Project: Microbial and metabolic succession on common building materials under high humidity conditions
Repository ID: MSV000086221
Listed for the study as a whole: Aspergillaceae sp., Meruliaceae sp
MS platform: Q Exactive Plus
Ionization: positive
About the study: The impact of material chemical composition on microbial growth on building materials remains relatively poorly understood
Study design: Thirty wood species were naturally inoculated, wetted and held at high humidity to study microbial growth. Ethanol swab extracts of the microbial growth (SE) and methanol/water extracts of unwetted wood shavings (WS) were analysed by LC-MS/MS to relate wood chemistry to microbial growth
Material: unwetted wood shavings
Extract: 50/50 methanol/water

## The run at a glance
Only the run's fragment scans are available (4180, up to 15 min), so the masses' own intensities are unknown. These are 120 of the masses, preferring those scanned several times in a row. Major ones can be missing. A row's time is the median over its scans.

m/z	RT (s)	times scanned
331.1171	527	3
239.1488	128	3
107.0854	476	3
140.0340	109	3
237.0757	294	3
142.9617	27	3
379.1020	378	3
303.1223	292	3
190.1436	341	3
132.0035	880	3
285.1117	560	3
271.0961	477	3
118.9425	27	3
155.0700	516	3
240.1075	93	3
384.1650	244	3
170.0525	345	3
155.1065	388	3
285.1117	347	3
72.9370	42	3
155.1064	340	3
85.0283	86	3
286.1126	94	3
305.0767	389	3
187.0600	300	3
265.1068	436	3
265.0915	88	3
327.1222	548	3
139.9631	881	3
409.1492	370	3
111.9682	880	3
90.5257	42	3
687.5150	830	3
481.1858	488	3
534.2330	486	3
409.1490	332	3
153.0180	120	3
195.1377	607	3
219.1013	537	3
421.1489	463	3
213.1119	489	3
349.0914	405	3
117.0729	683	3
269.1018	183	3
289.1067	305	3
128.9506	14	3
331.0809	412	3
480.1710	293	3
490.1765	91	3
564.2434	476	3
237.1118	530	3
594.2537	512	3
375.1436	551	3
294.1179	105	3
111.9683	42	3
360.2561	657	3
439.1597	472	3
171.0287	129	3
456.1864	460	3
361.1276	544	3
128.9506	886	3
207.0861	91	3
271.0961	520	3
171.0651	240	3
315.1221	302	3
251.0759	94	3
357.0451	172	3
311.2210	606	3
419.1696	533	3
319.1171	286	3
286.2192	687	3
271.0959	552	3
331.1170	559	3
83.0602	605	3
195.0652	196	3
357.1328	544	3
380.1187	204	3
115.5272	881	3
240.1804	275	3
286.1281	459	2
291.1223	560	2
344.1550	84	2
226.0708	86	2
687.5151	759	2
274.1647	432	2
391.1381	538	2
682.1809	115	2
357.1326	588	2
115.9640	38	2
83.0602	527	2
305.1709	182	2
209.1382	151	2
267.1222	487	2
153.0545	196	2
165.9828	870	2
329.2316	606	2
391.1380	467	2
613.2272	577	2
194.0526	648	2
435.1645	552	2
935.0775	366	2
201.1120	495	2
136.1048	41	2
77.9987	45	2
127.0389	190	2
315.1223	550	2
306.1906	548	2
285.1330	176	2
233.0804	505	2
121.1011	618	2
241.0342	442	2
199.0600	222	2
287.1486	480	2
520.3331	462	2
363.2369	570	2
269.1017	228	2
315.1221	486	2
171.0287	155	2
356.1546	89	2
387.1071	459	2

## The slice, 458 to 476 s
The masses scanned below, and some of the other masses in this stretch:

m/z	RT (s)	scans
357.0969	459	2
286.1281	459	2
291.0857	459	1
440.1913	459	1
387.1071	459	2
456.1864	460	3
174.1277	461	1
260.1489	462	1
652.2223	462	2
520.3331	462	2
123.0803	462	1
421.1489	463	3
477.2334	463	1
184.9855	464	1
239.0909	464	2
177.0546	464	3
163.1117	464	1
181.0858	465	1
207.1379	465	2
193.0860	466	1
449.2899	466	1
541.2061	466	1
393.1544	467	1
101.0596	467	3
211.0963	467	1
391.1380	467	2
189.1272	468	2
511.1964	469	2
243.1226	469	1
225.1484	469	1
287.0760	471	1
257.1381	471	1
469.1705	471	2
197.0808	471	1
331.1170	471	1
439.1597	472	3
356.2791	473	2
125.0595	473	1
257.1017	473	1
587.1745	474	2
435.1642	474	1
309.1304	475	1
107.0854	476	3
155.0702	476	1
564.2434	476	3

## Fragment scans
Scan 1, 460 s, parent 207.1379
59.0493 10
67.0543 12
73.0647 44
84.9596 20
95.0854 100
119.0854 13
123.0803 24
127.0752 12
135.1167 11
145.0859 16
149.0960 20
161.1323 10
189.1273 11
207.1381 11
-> Composition C13H19O2+; not identified further.
Peak assignments:
- 207.1381: precursor
- 189.1273: C13H17O+ (loss of H2O)
- 161.1323: C12H17+ (loss of CH2O2)
- 149.0960: C10H13O+ (loss of C3H6O)
- 135.1167: C10H15+ (loss of C3H4O2)
- 127.0752: C7H11O2+ (loss of C6H8)
- 123.0803: C8H11O+ (loss of C5H8O)
- 119.0854: C9H11+ (loss of C4H8O2)
- 95.0854: C7H11+ (loss of C6H8O2)
- 73.0647: C4H9O+ (loss of C9H10O)
- 67.0543: C5H7+ (loss of C8H12O2)
- 59.0493: C3H7O+ (loss of C10H12O)
Possible structures for C13H18O2 [M+H]+ (probability):
- 8% 4-Oxo-b-ionone, CC(=O)C=CC1=C(C)C(=O)CCC1(C)C
- 5% 3,5,5-trimethyl-4-[(E)-3-oxobut-1-enyl]cyclohex-2-en-1-one, CC(=O)C=CC1C(C)=CC(=O)CC1(C)C
- 87% other

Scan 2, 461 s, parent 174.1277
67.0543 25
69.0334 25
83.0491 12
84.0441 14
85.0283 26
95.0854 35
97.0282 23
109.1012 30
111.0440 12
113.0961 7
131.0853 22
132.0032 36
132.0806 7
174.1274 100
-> Ion formula probably C12H16N+.

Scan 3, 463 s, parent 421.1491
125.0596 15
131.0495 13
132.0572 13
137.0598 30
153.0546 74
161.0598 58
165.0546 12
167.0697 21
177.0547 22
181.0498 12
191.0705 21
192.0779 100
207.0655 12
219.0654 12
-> Composition C21H25O9+; not identified further.
Peak assignments:
- 219.0654: C12H11O4+
- 207.0655: C11H11O4+
- 192.0779: C11H12O3+•
- 191.0705: C11H11O3+
- 181.0498: C9H9O4+
- 177.0547: C10H9O3+
- 167.0697: C9H11O3+
- 165.0546: C9H9O3+
- 161.0598: C10H9O2+
- 153.0546: C8H9O3+
- 137.0598: C8H9O2+
- 132.0572: C9H8O+•
- 131.0495: C9H7O+
- 125.0596: C7H9O2+

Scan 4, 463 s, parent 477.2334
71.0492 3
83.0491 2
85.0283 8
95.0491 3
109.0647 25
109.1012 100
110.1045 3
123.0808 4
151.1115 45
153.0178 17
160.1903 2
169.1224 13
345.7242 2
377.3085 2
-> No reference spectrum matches. Ranked ion formulas (unconfirmed): C22H37O11+ 0.76. If C22H37O11+: fragments: 169.1224 C10H17O2+, 153.0178 C7H5O4+, 151.1115 C10H15O+, 109.1012 C8H13+, 109.0647 C7H9O+, 85.0283 C4H5O2+.

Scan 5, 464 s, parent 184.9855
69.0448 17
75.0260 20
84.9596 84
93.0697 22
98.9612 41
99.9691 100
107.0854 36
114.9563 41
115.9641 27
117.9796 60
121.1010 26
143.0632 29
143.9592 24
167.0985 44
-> Likely inorganic or metal-containing ion.

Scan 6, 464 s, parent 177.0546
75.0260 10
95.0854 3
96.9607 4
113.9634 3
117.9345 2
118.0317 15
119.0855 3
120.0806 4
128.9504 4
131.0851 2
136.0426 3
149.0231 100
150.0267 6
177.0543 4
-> [M+H-H2O]+ of C10H10O4; probably Monoethyl phthalate, CCOC(=O)c1ccccc1C(=O)O or a near isomer.
Peak assignments:
- 177.0543: precursor
- 149.0231: C8H5O3+ (loss of C2H4)
Possible structures for C10H10O4 [M+H-H2O]+ (probability):
- 18% Monoethyl phthalate, CCOC(=O)c1ccccc1C(=O)O
- 82% other

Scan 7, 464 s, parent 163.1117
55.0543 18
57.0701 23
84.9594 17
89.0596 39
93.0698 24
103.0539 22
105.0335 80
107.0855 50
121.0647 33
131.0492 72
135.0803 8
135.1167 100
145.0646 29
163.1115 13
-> Composition C11H15O+; not identified further.
Peak assignments:
- 163.1115: precursor
- 135.1167: C10H15+ (loss of CO)
- 135.0803: C9H11O+ (loss of C2H4)
- 121.0647: C8H9O+ (loss of C3H6)
- 107.0855: C8H11+ (loss of C3H4O)
- 105.0335: C7H5O+ (loss of C4H10)
- 103.0539: C8H7+ (loss of C3H8O)
- 93.0698: C7H9+ (loss of C4H6O)
- 57.0701: C4H9+ (loss of C7H6O)
- 55.0543: C4H7+ (loss of C7H8O)

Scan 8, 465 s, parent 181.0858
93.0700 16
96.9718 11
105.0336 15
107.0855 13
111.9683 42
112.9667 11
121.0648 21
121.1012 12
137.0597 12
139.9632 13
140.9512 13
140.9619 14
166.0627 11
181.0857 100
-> Ion C10H13O3+, likely [M+H]+ of C10H12O3; structure open.
Peak assignments:
- 181.0857: precursor
- 166.0627: C9H10O3+•
- 137.0597: C8H9O2+ (loss of C2H4O)
- 121.0648: C8H9O+ (loss of C2H4O2)
- 107.0855: C8H11+ (loss of C2H2O3)
- 105.0336: C7H5O+ (loss of C3H8O2)
- 93.0700: C7H9+ (loss of C3H4O3)
Possible structures for C10H12O3 [M+H]+ (probability):
- 14% Coniferyl alcohol, COc1cc(C=CCO)ccc1O
- 86% other

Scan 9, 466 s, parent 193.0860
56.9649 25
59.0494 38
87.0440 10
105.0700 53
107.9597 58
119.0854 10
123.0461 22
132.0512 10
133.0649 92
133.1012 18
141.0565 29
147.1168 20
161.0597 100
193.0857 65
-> Ion formula probably C11H13O3+. Another ion of the same compound would help confirm this.
Peak assignments:
- 193.0857: precursor
- 161.0597: C10H9O2+ (loss of CH4O)
- 133.0649: C9H9O+ (loss of C2H4O2)
- 119.0854: C9H11+ (loss of C2H2O3)
- 105.0700: C8H9+ (loss of C3H4O3)
- 87.0440: C4H7O2+ (loss of C7H6O)
- 59.0494: C3H7O+ (loss of C8H6O2)

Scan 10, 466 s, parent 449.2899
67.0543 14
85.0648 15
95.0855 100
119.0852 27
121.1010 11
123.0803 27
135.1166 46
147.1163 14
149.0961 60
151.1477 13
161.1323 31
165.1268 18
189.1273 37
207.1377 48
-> Composition C26H41O6+; not identified further.
Peak assignments:
- 207.1377: C13H19O2+
- 189.1273: C13H17O+
- 165.1268: C11H17O+
- 161.1323: C12H17+
- 151.1477: C11H19+
- 149.0961: C10H13O+
- 147.1163: C11H15+
- 135.1166: C10H15+
- 123.0803: C8H11O+
- 121.1010: C9H13+
- 119.0852: C9H11+
- 95.0855: C7H11+
- 85.0648: C5H9O+
- 67.0543: C5H7+

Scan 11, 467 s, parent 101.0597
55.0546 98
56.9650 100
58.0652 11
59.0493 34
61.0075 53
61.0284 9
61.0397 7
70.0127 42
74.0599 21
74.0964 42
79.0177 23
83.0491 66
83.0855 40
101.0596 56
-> Ion C5H9O2+, likely [M+H]+ of C5H8O2; structure open.

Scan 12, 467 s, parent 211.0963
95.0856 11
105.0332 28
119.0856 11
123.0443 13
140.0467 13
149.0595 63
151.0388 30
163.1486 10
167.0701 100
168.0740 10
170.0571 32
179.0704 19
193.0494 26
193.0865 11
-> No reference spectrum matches. Formula: undetermined. Mass differences fit H2O to 193.0865, CH4O to 179.0704. Fragments with one fitting formula: 123.0443 C7H7O2+, 119.0856 C9H11+, 95.0856 C7H11+.

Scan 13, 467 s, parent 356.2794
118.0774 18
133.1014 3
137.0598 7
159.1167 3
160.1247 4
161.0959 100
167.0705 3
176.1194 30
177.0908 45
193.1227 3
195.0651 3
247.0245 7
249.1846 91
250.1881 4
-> Tentatively 1,4-bis(2-tert-butylperoxypropan-2-yl)benzene, CC(C)(C)OOC(C)(C)c1ccc(C(C)(C)OOC(C)(C)C)cc1 (C20H34O4, [M+NH4]+).
Peak assignments:
- 177.0908: C11H13O2+
- 176.1194: C12H16O+•
- 161.0959: C11H13O+
- 137.0598: C8H9O2+
- 118.0774: C9H10+•
Possible structures for C20H34O4 [M+NH4]+ (probability):
- 56% 1,4-bis(2-tert-butylperoxypropan-2-yl)benzene, CC(C)(C)OOC(C)(C)c1ccc(C(C)(C)OOC(C)(C)C)cc1
- 44% other

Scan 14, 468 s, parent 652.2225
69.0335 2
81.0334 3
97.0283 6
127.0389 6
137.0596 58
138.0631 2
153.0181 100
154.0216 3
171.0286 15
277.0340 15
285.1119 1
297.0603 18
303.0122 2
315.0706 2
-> Ion formula probably C30H38NO15+.
Peak assignments:
- 297.0603: C13H13O8+
- 277.0340: C13H9O7+
- 171.0286: C7H7O5+
- 153.0181: C7H5O4+
- 137.0596: C8H9O2+
- 127.0389: C6H7O3+
- 97.0283: C5H5O2+

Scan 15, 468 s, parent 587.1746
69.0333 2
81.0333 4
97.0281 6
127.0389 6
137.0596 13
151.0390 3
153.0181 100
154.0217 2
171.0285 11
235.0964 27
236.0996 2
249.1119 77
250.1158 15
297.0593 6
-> Composition C29H31O13+; not identified further.
Peak assignments:
- 297.0593: C13H13O8+
- 249.1119: C14H17O4+
- 235.0964: C13H15O4+
- 171.0285: C7H7O5+
- 153.0181: C7H5O4+
- 137.0596: C8H9O2+
- 127.0389: C6H7O3+
- 97.0281: C5H5O2+

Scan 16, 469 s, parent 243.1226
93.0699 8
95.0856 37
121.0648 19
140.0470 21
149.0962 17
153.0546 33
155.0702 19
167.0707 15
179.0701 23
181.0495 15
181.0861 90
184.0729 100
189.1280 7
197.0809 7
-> Level 4: C12H18O5 | [M+H]+.
Peak assignments:
- 197.0809: C10H13O4+ (loss of C2H6O)
- 181.0861: C10H13O3+ (loss of C2H6O2)
- 181.0495: C9H9O4+
- 179.0701: C10H11O3+
- 167.0707: C9H11O3+ (loss of C3H8O2)
- 155.0702: C8H11O3+ (loss of C4H8O2)
- 153.0546: C8H9O3+ (loss of C4H10O2)
- 149.0962: C10H13O+ (loss of C2H6O4)
- 140.0470: C7H8O3+•
- 121.0648: C8H9O+ (loss of C4H10O4)
- 95.0856: C7H11+ (loss of C5H8O5)
- 93.0699: C7H9+ (loss of C5H10O5)

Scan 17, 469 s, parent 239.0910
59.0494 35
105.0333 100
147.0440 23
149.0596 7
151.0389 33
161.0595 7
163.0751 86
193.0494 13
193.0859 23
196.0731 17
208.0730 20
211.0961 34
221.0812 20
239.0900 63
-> Ion C12H15O5+, likely [M+H]+ of C12H14O5; structure open.
Peak assignments:
- 239.0900: precursor
- 221.0812: C12H13O4+ (loss of H2O)
- 211.0961: C11H15O4+ (loss of CO)
- 208.0730: C11H12O4+•
- 196.0731: C10H12O4+•
- 193.0859: C11H13O3+ (loss of CH2O2)
- 193.0494: C10H9O4+ (loss of C2H6O)
- 163.0751: C10H11O2+ (loss of C2H4O3)
- 161.0595: C10H9O2+ (loss of C2H6O3)
- 151.0389: C8H7O3+ (loss of C4H8O2)
- 149.0596: C9H9O2+ (loss of C3H6O3)
- 147.0440: C9H7O2+ (loss of C3H8O3)
- 105.0333: C7H5O+ (loss of C5H10O4)
- 59.0494: C3H7O+ (loss of C9H8O4)

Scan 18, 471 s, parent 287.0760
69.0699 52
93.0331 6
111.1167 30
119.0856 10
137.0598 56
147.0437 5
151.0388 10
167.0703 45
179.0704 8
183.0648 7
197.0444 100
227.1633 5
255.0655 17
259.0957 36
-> Ion C12H15O8+, likely [M+H]+ of C12H14O8; structure open.
Peak assignments:
- 197.0444: C9H9O5+ (loss of C3H6O3)
- 183.0648: C9H11O4+ (loss of C3H4O4)
- 179.0704: C10H11O3+ (loss of C2H4O5)
- 167.0703: C9H11O3+ (loss of C3H4O5)
- 151.0388: C8H7O3+ (loss of C4H8O5)
- 147.0437: C9H7O2+ (loss of C3H8O6)
- 137.0598: C8H9O2+ (loss of C4H6O6)
- 119.0856: C9H11+ (loss of C3H4O8)
- 93.0331: C6H5O+ (loss of C6H10O7)
- 69.0699: C5H9+

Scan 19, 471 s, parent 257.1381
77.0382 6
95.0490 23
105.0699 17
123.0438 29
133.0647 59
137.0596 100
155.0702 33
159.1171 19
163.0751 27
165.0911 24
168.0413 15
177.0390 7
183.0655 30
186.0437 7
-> Ion formula probably C13H21O5+.
Peak assignments:
- 183.0655: C9H11O4+ (loss of C4H10O)
- 168.0413: C8H8O4+•
- 165.0911: C10H13O2+ (loss of C3H8O3)
- 163.0751: C10H11O2+
- 159.1171: C12H15+
- 155.0702: C8H11O3+ (loss of C5H10O2)
- 137.0596: C8H9O2+ (loss of C5H12O3)
- 133.0647: C9H9O+
- 123.0438: C7H7O2+ (loss of C6H14O3)
- 105.0699: C8H9+ (loss of C5H12O5)
- 95.0490: C6H7O+ (loss of C7H14O4)
- 77.0382: C6H5+ (loss of C7H16O5)
Possible structures for C13H20O5 [M+H]+ (probability):
- 5% CCOC(=O)CC1CC(=O)CC1CC(=O)OCC
- 5% 2-[4-(3-Hydroxypropyl)-2-methoxyphenoxy]-1,3-propanediol, COc1cc(CCCO)ccc1OC(CO)CO
- 90% other

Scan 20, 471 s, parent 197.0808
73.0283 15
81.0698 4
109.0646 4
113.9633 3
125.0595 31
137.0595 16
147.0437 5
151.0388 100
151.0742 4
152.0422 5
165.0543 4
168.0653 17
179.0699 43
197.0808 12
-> [M+H]+ of C10H12O4; a weak lead is beta-Hydroxypropiovanillone, COc1cc(C(=O)CCO)ccc1O or something close to it. Likely class: Organooxygen compounds.
Peak assignments:
- 197.0808: precursor
- 179.0699: C10H11O3+ (loss of H2O)
- 151.0388: C8H7O3+ (loss of C2H6O)
- 147.0437: C9H7O2+
- 137.0595: C8H9O2+ (loss of C2H4O2)
- 125.0595: C7H9O2+ (loss of C3H4O2)
- 109.0646: C7H9O+ (loss of C3H4O3)
- 73.0283: C3H5O2+ (loss of C7H8O2)
Possible structures for C10H12O4 [M+H]+ (probability):
- 34% beta-Hydroxypropiovanillone, COc1cc(C(=O)CCO)ccc1O
- 3% 3-hydroxy-1-(3-hydroxy-4-methoxyphenyl)propan-1-one, COc1ccc(C(=O)CCO)cc1O
- 63% other

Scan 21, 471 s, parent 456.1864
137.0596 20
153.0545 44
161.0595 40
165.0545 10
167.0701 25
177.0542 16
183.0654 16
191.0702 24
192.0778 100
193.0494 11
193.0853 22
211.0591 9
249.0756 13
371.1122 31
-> Ion C21H30NO10+, likely [M+NH4]+ of C21H26O10; structure open.
Peak assignments:
- 371.1122: C20H19O7+
- 249.0756: C13H13O5+
- 211.0591: C10H11O5+
- 193.0853: C11H13O3+
- 193.0494: C10H9O4+
- 192.0778: C11H12O3+•
- 191.0702: C11H11O3+
- 183.0654: C9H11O4+
- 177.0542: C10H9O3+
- 167.0701: C9H11O3+
- 165.0545: C9H9O3+
- 161.0595: C10H9O2+
- 153.0545: C8H9O3+
- 137.0596: C8H9O2+

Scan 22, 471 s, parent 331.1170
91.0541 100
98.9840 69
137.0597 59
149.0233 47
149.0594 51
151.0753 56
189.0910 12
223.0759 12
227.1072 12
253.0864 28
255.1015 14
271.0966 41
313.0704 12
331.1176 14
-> Ion C18H19O6+, likely [M+H]+ of C18H18O6; structure open.
Peak assignments:
- 331.1176: precursor
- 271.0966: C16H15O4+ (loss of C2H4O2)
- 255.1015: C16H15O3+ (loss of C2H4O3)
- 253.0864: C16H13O3+ (loss of C2H6O3)
- 227.1072: C15H15O2+ (loss of C3H4O4)
- 223.0759: C15H11O2+ (loss of C3H8O4)
- 189.0910: C12H13O2+ (loss of C6H6O4)
- 151.0753: C9H11O2+ (loss of C9H8O4)
- 149.0594: C9H9O2+ (loss of C9H10O4)
- 149.0233: C8H5O3+ (loss of C10H14O3)
- 137.0597: C8H9O2+ (loss of C10H10O4)
- 91.0541: C7H7+
Possible structures for C18H18O6 [M+H]+ (probability):
- 10% 3,4-bis(4-hydroxy-3-methoxyphenyl)oxolan-2-one, COc1cc(C2COC(=O)C2c2ccc(O)c(OC)c2)ccc1O
- 90% other

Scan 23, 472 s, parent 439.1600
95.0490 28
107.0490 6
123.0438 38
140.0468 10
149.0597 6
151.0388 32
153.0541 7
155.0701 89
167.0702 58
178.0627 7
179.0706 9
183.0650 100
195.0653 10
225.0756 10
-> Ion C21H27O10+, likely [M+H]+ of C21H26O10; structure open.
Peak assignments:
- 225.0756: C11H13O5+
- 195.0653: C10H11O4+
- 183.0650: C9H11O4+
- 179.0706: C10H11O3+
- 167.0702: C9H11O3+
- 155.0701: C8H11O3+
- 153.0541: C8H9O3+
- 151.0388: C8H7O3+
- 149.0597: C9H9O2+
- 123.0438: C7H7O2+
- 107.0490: C7H7O+
- 95.0490: C6H7O+
Possible structures for C21H26O10 [M+H]+ (probability):
- 19% COc1cc(C(O)C(CO)Oc2c(OC)cc(C(=O)CO)cc2OC)cc(OC)c1O (in silico)
- 81% other

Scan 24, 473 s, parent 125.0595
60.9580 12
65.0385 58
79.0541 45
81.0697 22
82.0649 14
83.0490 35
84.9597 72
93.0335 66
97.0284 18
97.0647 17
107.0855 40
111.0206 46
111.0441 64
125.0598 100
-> Composition C7H9O2+; not identified further. Possibly formed in the source.
Peak assignments:
- 125.0598: precursor
- 111.0441: C6H7O2+ (loss of CH2)
- 97.0647: C6H9O+ (loss of CO)
- 97.0284: C5H5O2+ (loss of C2H4)
- 93.0335: C6H5O+ (loss of CH4O)
- 83.0490: C5H7O+ (loss of C2H2O)
- 81.0697: C6H9+ (loss of CO2)
- 79.0541: C6H7+ (loss of CH2O2)
- 65.0385: C5H5+ (loss of C2H4O2)

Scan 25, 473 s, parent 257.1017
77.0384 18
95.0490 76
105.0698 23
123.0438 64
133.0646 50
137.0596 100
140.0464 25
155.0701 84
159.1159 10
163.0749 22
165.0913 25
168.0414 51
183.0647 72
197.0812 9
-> Ion C12H17O6+, likely [M+H]+ of C12H16O6; structure open.
Peak assignments:
- 197.0812: C10H13O4+ (loss of C2H4O2)
- 183.0647: C9H11O4+ (loss of C3H6O2)
- 168.0414: C8H8O4+•
- 165.0913: C10H13O2+ (loss of C2H4O4)
- 163.0749: C10H11O2+ (loss of C2H6O4)
- 155.0701: C8H11O3+ (loss of C4H6O3)
- 140.0464: C7H8O3+•
- 137.0596: C8H9O2+ (loss of C4H8O4)
- 133.0646: C9H9O+ (loss of C3H8O5)
- 123.0438: C7H7O2+ (loss of C5H10O4)
- 105.0698: C8H9+ (loss of C4H8O6)
- 95.0490: C6H7O+ (loss of C6H10O5)
- 77.0384: C6H5+ (loss of C6H12O6)
Possible structures for C12H16O6 [M+H]+ (probability):
- 31% 4-(2,3-dihydroxypropoxy)-3,5-dimethoxybenzaldehyde, COc1cc(C=O)cc(OC)c1OCC(O)CO
- 4% COc1cc(C=O)cc(OC)c1OC(CO)CO (in silico)
- 65% other

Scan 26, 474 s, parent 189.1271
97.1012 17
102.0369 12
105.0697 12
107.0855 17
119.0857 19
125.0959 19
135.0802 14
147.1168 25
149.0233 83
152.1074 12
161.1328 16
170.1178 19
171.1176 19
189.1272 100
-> Composition C13H17O+; not identified further.
Peak assignments:
- 189.1272: precursor
- 171.1176: C13H15+ (loss of H2O)
- 161.1328: C12H17+ (loss of CO)
- 147.1168: C11H15+ (loss of C2H2O)
- 135.0802: C9H11O+ (loss of C4H6)
- 125.0959: C8H13O+ (loss of C5H4)
- 119.0857: C9H11+ (loss of C4H6O)
- 107.0855: C8H11+ (loss of C5H6O)
- 105.0697: C8H9+ (loss of C5H8O)
- 97.1012: C7H13+ (loss of C6H4O)

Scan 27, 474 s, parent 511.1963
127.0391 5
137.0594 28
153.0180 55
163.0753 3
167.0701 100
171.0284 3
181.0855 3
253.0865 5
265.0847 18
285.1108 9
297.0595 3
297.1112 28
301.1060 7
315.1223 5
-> Ion C28H31O9+, likely [M+H]+ of C28H30O9; structure open.
Peak assignments:
- 315.1223: C18H19O5+ (loss of C10H12O4)
- 301.1060: C17H17O5+
- 297.1112: C18H17O4+
- 285.1108: C17H17O4+
- 265.0847: C17H13O3+
- 253.0865: C16H13O3+
- 167.0701: C9H11O3+
- 153.0180: C7H5O4+
- 137.0594: C8H9O2+
- 127.0391: C6H7O3+

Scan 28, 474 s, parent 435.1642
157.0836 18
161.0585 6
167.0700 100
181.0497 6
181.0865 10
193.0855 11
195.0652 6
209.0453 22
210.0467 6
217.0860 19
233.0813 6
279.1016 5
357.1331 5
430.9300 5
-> Ion formula probably C22H27O9+.
Peak assignments:
- 357.1331: C20H21O6+ (loss of C2H6O3)
- 233.0813: C13H13O4+
- 217.0860: C13H13O3+
- 209.0453: C10H9O5+
- 195.0652: C10H11O4+
- 193.0855: C11H13O3+
- 181.0865: C10H13O3+
- 181.0497: C9H9O4+
- 167.0700: C9H11O3+

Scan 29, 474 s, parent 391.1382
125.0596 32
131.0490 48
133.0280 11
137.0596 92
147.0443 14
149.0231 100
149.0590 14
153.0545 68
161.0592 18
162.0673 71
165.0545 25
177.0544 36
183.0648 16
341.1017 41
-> Ion formula probably C20H23O8+. The call may need more than this one scan.
Peak assignments:
- 341.1017: C19H17O6+
- 183.0648: C9H11O4+
- 177.0544: C10H9O3+
- 165.0545: C9H9O3+
- 162.0673: C10H10O2+•
- 161.0592: C10H9O2+
- 153.0545: C8H9O3+
- 149.0590: C9H9O2+
- 149.0231: C8H5O3+
- 147.0443: C9H7O2+
- 137.0596: C8H9O2+
- 133.0280: C8H5O2+
- 131.0490: C9H7O+
- 125.0596: C7H9O2+

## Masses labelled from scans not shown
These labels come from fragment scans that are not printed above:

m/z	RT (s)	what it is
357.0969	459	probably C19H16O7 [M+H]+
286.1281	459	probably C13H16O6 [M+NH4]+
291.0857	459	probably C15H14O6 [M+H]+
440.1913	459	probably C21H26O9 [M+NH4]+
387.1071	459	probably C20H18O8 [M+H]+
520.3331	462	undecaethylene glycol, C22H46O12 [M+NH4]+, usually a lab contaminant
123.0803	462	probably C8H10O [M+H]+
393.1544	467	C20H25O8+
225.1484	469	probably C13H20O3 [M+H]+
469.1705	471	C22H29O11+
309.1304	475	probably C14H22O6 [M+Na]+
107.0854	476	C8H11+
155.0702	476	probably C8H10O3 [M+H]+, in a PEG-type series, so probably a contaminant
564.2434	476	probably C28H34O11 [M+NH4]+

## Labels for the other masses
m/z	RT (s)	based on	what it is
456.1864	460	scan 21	probably C21H26O10 [M+NH4]+
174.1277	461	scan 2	tentatively C12H16N+
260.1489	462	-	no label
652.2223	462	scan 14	tentatively C30H38NO15+
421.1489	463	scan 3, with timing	probably [M+H-H2O]+ of the molecule that gives 456.1864 (C21H26O10)
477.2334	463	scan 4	no label
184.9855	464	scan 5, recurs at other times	probably an inorganic or metal-containing ion (perhaps background, or a peak's tail)
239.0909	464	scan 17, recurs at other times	probably C12H14O5 [M+H]+ (perhaps background, or a peak's tail)
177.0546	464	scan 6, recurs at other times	likely Monoethyl phthalate or an isomer, C10H10O4 [M+H-H2O]+, usually a lab contaminant (perhaps background, or a peak's tail)
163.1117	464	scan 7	C11H15O+
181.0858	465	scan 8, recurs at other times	probably C10H12O3 [M+H]+ (perhaps background, or a peak's tail)
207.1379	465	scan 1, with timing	probably [M+H-H2O]+ of the molecule that gives 225.1484 (C13H20O3)
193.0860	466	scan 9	tentatively C11H13O3+
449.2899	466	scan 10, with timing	probably [2M+H]+ of the molecule that gives 225.1484 (C13H20O3)
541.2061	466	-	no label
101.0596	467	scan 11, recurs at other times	probably C5H8O2 [M+H]+ (perhaps background, or a peak's tail)
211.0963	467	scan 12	no label
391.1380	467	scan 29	tentatively C20H23O8+
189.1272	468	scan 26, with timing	probably [M+H-2H2O]+ of the molecule that gives 225.1484 (C13H20O3)
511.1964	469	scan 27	probably C28H30O9 [M+H]+
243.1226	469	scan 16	probably C12H18O5 [M+H]+, in a PEG-type series, so probably a contaminant
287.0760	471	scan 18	probably C12H14O8 [M+H]+
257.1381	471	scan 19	tentatively C13H21O5+
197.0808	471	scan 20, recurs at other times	tentatively beta-Hydroxypropiovanillone or an isomer, C10H12O4 [M+H]+ (perhaps background, or a peak's tail)
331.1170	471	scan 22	probably C18H18O6 [M+H]+
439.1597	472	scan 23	probably C21H26O10 [M+H]+
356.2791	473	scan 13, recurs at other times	tentatively 1,4-bis(2-tert-butylperoxypropan-2-yl)benzene, C20H34O4 [M+NH4]+, usually a lab contaminant (perhaps background, or a peak's tail)
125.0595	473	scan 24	C7H9O2+
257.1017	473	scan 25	probably C12H16O6 [M+H]+
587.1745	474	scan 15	C29H31O13+
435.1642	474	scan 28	tentatively C22H27O9+

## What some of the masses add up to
- At 460 s, 2 masses probably come from one molecule, C21H26O10: 456.1864 [M+NH4]+ and 421.1489 [M+H-H2O]+.
- At 469 s, 4 masses probably come from one molecule, C13H20O3: 225.1484 [M+H]+, 207.1379 [M+H-H2O]+, 189.1272 [M+H-2H2O]+ and 449.2899 [2M+H]+.